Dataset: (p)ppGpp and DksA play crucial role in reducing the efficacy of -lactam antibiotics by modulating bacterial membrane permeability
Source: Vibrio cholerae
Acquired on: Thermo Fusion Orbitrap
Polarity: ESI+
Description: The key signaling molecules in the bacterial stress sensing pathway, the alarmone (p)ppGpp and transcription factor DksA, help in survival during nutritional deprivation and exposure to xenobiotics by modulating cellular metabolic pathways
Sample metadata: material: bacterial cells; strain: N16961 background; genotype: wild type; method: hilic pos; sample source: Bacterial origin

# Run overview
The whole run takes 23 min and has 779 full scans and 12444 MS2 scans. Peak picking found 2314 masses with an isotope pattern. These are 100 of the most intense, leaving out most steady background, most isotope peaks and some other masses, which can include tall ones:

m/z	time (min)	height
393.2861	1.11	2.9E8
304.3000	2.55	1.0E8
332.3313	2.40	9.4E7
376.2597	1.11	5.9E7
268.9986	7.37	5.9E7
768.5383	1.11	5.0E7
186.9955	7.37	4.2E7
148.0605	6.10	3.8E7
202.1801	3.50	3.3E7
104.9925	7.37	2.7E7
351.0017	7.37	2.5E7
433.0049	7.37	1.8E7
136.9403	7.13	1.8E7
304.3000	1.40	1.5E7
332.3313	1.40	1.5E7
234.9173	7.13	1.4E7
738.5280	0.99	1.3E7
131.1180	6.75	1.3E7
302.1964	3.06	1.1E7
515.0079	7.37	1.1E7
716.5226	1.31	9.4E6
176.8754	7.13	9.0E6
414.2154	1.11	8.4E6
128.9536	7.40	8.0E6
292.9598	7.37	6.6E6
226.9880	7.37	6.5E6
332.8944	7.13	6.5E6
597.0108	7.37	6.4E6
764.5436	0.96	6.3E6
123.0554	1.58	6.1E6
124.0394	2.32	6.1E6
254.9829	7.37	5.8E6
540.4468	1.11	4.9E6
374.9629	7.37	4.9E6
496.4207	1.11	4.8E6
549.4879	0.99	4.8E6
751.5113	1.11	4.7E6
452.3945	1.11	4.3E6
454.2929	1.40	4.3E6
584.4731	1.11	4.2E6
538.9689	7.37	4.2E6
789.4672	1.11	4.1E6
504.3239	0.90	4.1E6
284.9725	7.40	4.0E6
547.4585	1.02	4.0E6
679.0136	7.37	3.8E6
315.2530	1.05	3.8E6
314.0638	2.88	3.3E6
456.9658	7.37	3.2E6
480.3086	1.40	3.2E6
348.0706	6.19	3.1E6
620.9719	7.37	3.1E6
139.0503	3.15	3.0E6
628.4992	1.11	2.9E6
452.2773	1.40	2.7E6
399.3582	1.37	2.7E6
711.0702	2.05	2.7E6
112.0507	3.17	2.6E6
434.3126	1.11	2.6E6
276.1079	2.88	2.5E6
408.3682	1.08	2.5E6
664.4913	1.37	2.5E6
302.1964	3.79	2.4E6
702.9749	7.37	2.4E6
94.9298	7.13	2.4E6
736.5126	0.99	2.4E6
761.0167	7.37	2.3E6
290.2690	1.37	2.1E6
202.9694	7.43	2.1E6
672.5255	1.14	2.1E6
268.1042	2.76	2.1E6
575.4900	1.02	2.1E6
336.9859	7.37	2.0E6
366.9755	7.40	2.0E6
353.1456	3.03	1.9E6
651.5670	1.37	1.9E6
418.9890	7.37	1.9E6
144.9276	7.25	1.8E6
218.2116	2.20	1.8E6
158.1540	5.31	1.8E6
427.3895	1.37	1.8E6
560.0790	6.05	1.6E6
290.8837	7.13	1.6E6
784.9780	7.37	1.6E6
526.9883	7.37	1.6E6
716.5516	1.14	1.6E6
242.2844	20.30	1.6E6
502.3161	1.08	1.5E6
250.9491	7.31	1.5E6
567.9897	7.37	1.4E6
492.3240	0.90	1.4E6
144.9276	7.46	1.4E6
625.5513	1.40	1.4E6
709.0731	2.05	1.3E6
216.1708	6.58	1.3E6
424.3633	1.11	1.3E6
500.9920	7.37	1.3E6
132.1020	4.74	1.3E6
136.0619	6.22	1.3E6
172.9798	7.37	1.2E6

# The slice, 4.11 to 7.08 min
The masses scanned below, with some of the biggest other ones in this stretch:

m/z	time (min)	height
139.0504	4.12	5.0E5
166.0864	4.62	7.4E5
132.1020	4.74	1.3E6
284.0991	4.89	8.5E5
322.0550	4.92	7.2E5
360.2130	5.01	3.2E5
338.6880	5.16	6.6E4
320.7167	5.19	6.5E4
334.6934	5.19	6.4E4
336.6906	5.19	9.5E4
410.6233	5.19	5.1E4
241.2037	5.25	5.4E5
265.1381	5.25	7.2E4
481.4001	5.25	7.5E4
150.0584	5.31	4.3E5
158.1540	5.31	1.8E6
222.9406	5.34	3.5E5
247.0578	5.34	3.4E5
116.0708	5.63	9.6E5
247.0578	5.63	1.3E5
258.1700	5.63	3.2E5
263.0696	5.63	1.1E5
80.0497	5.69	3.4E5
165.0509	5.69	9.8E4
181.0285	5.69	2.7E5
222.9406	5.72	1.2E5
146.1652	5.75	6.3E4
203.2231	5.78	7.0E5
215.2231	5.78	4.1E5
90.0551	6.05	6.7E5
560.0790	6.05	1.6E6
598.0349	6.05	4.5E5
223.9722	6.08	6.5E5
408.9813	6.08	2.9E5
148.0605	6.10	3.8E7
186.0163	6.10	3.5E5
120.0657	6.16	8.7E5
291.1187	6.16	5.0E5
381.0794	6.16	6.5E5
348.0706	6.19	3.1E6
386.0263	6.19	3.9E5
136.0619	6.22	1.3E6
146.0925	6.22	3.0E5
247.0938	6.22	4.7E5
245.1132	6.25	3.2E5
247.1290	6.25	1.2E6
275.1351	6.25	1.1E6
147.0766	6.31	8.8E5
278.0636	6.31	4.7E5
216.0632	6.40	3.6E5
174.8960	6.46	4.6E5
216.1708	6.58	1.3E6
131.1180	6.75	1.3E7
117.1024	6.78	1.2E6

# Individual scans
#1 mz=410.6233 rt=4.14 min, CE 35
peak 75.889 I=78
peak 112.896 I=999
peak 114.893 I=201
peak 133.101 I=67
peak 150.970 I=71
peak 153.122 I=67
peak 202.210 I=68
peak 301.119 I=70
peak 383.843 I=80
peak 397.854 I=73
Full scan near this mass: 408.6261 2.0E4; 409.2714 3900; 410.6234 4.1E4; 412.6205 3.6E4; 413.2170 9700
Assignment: Likely inorganic or metal-containing ion.

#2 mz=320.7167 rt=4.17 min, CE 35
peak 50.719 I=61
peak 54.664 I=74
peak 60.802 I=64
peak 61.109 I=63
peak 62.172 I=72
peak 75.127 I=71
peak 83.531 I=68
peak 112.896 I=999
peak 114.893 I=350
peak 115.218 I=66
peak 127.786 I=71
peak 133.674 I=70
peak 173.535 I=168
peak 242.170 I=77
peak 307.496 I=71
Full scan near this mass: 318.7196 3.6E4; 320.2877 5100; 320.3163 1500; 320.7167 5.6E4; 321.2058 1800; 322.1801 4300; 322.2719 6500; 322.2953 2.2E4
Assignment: Likely inorganic or metal-containing ion. This scan alone may not settle the call.

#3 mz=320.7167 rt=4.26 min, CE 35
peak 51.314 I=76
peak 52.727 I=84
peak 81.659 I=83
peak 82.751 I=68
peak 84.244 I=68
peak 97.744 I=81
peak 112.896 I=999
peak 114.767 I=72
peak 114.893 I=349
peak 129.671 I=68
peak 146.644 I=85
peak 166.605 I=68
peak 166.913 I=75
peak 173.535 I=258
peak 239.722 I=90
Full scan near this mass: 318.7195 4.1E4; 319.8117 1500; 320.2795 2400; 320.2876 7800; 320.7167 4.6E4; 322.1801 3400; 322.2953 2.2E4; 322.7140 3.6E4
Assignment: Likely inorganic or metal-containing ion. This scan alone may not settle the call.

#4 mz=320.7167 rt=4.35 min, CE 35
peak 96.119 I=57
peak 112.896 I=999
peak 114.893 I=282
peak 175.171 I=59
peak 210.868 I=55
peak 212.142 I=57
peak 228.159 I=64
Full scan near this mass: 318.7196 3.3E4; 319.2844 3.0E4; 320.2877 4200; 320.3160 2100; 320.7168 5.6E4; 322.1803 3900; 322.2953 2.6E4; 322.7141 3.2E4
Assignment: Likely inorganic or metal-containing ion.

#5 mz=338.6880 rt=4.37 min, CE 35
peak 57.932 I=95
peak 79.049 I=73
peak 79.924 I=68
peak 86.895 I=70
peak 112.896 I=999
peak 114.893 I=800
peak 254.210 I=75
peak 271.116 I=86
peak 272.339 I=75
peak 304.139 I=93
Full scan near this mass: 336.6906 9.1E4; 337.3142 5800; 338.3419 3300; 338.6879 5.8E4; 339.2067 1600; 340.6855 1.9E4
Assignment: Likely inorganic or metal-containing ion. This scan alone may not settle the call.

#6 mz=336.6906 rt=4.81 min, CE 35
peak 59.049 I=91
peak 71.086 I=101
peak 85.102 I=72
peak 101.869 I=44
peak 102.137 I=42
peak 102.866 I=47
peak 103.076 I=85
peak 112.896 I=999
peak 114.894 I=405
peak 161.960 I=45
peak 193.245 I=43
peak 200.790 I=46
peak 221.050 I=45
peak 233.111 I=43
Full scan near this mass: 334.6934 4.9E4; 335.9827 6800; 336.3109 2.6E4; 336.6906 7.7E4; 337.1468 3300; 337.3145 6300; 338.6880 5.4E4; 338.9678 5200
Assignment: Likely inorganic or metal-containing ion.

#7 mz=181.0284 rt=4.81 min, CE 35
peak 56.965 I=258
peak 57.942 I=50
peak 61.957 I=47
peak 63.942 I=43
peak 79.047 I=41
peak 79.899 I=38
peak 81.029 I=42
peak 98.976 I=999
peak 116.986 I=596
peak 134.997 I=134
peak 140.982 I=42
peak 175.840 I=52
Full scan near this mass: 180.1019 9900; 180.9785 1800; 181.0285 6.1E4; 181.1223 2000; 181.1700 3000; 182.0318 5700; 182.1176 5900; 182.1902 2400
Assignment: Likely inorganic or metal-containing ion.

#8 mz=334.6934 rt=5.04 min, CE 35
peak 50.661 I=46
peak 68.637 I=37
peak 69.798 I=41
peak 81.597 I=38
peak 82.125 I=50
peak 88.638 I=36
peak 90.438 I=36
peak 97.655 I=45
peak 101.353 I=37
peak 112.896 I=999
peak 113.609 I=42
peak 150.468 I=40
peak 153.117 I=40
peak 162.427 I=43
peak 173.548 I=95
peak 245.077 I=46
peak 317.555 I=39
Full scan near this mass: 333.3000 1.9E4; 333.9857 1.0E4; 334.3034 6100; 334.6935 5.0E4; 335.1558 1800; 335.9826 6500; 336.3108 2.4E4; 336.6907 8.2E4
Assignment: Likely inorganic or metal-containing ion. This scan alone may not settle the call.

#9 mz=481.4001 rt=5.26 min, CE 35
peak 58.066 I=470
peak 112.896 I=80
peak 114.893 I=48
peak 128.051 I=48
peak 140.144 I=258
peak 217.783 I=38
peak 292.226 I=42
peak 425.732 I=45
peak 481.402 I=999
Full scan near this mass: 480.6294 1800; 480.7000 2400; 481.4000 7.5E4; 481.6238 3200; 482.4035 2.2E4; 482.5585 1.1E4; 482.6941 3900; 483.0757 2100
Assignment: C28H53N2O4+; most likely C28H52N2O4 as [M+H]+. No structure assigned. Class: Fatty Acyls.
Structure candidates for C28H52N2O4 [M+H]+, most likely first: Bis(2,2,6,6-tetramethyl-4-piperidyl)sebacate, CC1(C)CC(OC(=O)CCCCCCCCC(=O)OC2CC(C)(C)NC(C)(C)C2)CC(C)(C)N1 (0.21); CC1(C)CC(OC(=O)C(CCCCCCCC(=O)O)C2CC(C)(C)NC(C)(C)C2)CC(C)(C)N1 (0.05); something else (0.74)
Peak formulas, by exact mass: 58.066 = C3H8N+; 140.144 = C9H18N+; 481.402 = C28H53N2O4+ precursor

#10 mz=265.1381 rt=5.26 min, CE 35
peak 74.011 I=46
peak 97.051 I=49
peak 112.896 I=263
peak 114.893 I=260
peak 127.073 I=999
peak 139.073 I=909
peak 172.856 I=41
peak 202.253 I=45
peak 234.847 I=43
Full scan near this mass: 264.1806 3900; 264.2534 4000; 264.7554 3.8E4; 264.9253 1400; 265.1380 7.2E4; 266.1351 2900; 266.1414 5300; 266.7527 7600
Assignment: [M+H]+ of C7H12N12; best candidate, uncertain: Nc1nc(N)nc(NCNc2nc(N)nc(N)n2)n1.
Structure candidates for C7H12N12 [M+H]+, most likely first: Nc1nc(N)nc(NCNc2nc(N)nc(N)n2)n1 (0.70); something else (0.30)

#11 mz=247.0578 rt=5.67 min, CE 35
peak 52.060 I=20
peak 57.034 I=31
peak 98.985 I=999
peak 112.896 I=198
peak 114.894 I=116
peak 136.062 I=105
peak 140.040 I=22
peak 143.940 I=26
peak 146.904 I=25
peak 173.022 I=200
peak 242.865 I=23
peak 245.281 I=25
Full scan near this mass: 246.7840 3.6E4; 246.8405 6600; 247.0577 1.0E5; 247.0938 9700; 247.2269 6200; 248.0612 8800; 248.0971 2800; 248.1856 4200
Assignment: Ion formula probably C6H16O8P+. This scan alone may not settle the call.
Structure candidates for C6H15O8P [M+H]+, most likely first: glycero-3-phospho-(1'-glycerol), O=P(O)(OCC(O)CO)OCC(O)CO (0.29); bis(1,3-dihydroxypropan-2-yl) hydrogen phosphate, O=P(O)(OC(CO)CO)OC(CO)CO (0.05); something else (0.66)
Peak formulas, by exact mass: 98.985 = H4O4P+; 173.022 = C3H10O6P+ loss of C3H6O2

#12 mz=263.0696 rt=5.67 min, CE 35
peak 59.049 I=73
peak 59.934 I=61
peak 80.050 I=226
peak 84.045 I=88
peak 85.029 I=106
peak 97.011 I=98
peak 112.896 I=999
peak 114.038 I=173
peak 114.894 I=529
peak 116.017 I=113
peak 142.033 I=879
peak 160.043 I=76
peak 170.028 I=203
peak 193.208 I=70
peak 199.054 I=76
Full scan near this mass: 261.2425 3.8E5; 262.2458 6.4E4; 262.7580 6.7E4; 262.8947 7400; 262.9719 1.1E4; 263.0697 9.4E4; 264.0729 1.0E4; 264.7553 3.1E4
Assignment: Ion formula probably C9H15N2O5S+.
Structure candidates for C9H14N2O5S [M+H]+, most likely first: O=CCCC(=O)NC(CS)C(=O)NCC(=O)O (in silico) (0.13); something else (0.87)
Peak formulas, by exact mass: 59.049 = C3H7O+; 80.050 = C5H6N+; 84.045 = C4H6NO+; 85.029 = C4H5O2+; 97.011 = C5H5S+; 114.038 = C5H8NS+; 116.017 = C4H6NOS+; 142.033 = C6H8NOS+; 160.043 = C6H10NO2S+; 170.028 = C7H8NO2S+ loss of C2H7NO3; 199.054 = C8H11N2O2S+ loss of CH2O2 + H2O

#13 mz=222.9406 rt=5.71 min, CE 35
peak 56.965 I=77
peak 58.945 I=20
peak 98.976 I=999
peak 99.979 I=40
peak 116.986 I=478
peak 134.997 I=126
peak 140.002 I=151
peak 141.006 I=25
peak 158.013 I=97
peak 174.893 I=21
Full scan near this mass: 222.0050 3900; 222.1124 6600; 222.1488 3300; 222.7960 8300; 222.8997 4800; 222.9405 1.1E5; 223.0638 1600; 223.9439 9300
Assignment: Likely inorganic or metal-containing ion.

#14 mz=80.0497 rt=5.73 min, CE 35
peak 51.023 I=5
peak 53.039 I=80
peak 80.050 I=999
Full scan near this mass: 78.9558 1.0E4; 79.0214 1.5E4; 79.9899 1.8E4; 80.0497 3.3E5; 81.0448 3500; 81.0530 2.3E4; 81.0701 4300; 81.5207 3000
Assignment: Ion formula C5H6N+; adduct and structure open.
Peak formulas, by exact mass: 51.023 = C4H3+ loss of CH3N; 53.039 = C4H5+ loss of HCN; 80.050 = C5H6N+ precursor

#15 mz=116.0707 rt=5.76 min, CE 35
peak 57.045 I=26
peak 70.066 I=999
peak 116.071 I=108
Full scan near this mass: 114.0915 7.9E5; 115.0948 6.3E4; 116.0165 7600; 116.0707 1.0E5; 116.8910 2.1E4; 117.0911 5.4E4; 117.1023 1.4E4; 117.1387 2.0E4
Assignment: C5H10NO2+; most likely C5H9NO2 as [M+H]+. No structure assigned. Class: Carboxylic acids and derivatives. This scan alone may not settle the call.
Structure candidates for C5H9NO2 [M+H]+, most likely first: Proline, O=C(O)C1CCCN1 (0.33); something else (0.67)
Peak formulas, by exact mass: 70.066 = C4H8N+ loss of CH2O2; 116.071 = C5H10NO2+ precursor

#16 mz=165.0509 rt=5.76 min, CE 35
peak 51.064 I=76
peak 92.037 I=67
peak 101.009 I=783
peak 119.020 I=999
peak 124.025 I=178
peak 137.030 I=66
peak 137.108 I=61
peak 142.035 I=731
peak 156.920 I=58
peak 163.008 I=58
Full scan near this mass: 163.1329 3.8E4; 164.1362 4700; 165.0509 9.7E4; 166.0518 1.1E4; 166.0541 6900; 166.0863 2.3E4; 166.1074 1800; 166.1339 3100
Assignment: Likely magnesium adduct ion: MgC6H9N2O2+.

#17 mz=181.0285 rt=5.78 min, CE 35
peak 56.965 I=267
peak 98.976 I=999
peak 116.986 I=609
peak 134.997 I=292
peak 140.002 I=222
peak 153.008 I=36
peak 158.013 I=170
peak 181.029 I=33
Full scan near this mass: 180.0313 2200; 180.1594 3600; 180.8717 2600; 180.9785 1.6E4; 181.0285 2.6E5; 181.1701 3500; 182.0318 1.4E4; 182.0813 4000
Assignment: Likely inorganic or metal-containing ion.

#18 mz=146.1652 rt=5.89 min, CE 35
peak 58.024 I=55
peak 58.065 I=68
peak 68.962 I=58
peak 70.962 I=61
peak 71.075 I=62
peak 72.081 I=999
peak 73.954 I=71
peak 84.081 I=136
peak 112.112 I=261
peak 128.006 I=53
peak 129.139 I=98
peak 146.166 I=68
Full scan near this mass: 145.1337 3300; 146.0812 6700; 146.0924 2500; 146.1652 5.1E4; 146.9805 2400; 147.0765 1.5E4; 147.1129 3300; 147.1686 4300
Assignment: C7H19N3, seen as [M+H]+. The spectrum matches spermidine, NCCCCNCCCN (MSI level 2). Class: Organic nitrogen compounds / Organonitrogen compounds.
Peak formulas, by exact mass: 58.065 = C3H8N+ loss of C4H12N2; 72.081 = C4H10N+ from *CCCCN; 129.139 = C7H17N2+ loss of NH3; 146.166 = C7H20N3+ precursor

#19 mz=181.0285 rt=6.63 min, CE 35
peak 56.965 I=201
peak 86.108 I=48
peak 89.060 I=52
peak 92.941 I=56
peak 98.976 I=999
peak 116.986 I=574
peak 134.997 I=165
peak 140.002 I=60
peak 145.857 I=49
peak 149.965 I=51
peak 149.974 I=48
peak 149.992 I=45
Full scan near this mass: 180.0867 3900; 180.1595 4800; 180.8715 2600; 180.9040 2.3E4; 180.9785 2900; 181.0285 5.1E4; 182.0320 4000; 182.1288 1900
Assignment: Likely inorganic or metal-containing ion.

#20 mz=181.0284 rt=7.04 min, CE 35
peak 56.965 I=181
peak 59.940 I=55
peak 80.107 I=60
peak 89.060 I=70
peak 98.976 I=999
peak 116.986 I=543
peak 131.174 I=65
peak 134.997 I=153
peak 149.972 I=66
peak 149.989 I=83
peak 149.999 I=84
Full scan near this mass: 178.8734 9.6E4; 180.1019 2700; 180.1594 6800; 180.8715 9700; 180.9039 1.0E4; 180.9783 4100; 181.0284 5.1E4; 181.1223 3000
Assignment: Likely inorganic or metal-containing ion.

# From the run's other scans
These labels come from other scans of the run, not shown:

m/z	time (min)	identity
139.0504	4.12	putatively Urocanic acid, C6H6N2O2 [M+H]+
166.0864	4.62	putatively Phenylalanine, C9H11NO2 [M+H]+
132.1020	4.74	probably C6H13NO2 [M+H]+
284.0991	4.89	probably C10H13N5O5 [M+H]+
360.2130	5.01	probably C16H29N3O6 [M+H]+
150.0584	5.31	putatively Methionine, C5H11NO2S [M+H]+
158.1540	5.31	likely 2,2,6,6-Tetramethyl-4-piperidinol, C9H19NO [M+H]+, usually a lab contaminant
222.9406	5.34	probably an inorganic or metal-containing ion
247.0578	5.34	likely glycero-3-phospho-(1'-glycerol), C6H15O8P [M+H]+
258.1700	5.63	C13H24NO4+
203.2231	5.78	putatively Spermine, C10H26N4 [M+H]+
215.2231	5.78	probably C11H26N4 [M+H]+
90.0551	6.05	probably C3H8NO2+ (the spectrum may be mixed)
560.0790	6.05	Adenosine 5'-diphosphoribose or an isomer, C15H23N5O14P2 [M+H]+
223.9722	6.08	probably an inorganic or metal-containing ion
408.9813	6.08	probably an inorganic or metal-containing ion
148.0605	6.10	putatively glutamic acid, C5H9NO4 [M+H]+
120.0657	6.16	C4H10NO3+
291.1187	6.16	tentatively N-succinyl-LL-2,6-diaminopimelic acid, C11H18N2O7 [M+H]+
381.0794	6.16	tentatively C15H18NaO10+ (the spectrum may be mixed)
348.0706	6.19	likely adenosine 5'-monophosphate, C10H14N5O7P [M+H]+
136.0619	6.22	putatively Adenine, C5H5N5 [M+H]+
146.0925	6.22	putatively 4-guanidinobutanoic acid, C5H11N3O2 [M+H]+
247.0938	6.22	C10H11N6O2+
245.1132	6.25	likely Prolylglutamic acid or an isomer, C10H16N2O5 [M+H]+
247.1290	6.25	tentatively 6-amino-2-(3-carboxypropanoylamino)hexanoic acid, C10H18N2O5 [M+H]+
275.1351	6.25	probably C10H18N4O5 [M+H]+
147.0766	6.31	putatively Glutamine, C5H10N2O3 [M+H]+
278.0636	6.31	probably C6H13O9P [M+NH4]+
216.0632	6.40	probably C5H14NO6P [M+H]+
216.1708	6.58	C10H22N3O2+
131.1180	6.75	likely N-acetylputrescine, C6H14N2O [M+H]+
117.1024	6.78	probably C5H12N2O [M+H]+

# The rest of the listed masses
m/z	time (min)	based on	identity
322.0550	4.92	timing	probably [M+K]+ of the molecule that gives 284.0991 (C10H13N5O5)
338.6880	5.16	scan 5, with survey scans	probably an isotope peak of 336.6906
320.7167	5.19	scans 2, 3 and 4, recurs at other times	probably an inorganic or metal-containing ion (perhaps background, or a peak's tail)
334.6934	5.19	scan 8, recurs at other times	probably an inorganic or metal-containing ion (perhaps background, or a peak's tail)
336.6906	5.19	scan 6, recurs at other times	probably an inorganic or metal-containing ion (perhaps background, or a peak's tail)
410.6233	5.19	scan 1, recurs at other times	probably an inorganic or metal-containing ion (perhaps background, or a peak's tail)
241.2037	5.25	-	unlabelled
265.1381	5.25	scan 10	tentatively Nc1nc(N)nc(NCNc2nc(N)nc(N)n2)n1, C7H12N12 [M+H]+, usually a lab contaminant
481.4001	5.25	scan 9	probably C28H52N2O4 [M+H]+
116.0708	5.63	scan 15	probably C5H9NO2 [M+H]+
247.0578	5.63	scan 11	tentatively C6H16O8P+
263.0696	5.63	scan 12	tentatively C9H15N2O5S+
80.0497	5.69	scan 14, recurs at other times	C5H6N+ (perhaps background, or a peak's tail)
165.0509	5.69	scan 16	probably a magnesium adduct ion
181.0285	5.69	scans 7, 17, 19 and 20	probably an inorganic or metal-containing ion
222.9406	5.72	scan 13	probably an inorganic or metal-containing ion
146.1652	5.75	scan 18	putatively spermidine, C7H19N3 [M+H]+
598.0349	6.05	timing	probably [M+K]+ of the molecule that gives 560.0790 (Adenosine 5'-diphosphoribose or an isomer)
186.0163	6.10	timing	probably [M+K]+ of the molecule that gives 148.0605 (putatively glutamic acid)
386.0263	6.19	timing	probably [M+K]+ of the molecule that gives 348.0706 (likely adenosine 5'-monophosphate)
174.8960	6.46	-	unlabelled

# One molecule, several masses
- At 4.89 min, 2 masses probably come from one molecule, C10H13N5O5: 284.0991 [M+H]+ and 322.0550 [M+K]+.
- At 6.05 min, 2 masses probably come from one molecule, Adenosine 5'-diphosphoribose or an isomer (C15H23N5O14P2): 560.0790 [M+H]+ and 598.0349 [M+K]+.
- At 6.10 min, 2 masses probably come from one molecule, putatively glutamic acid (C5H9NO4): 148.0605 [M+H]+ and 186.0163 [M+K]+.
- At 6.19 min, 2 masses probably come from one molecule, likely adenosine 5'-monophosphate (C10H14N5O7P): 348.0706 [M+H]+ and 386.0263 [M+K]+.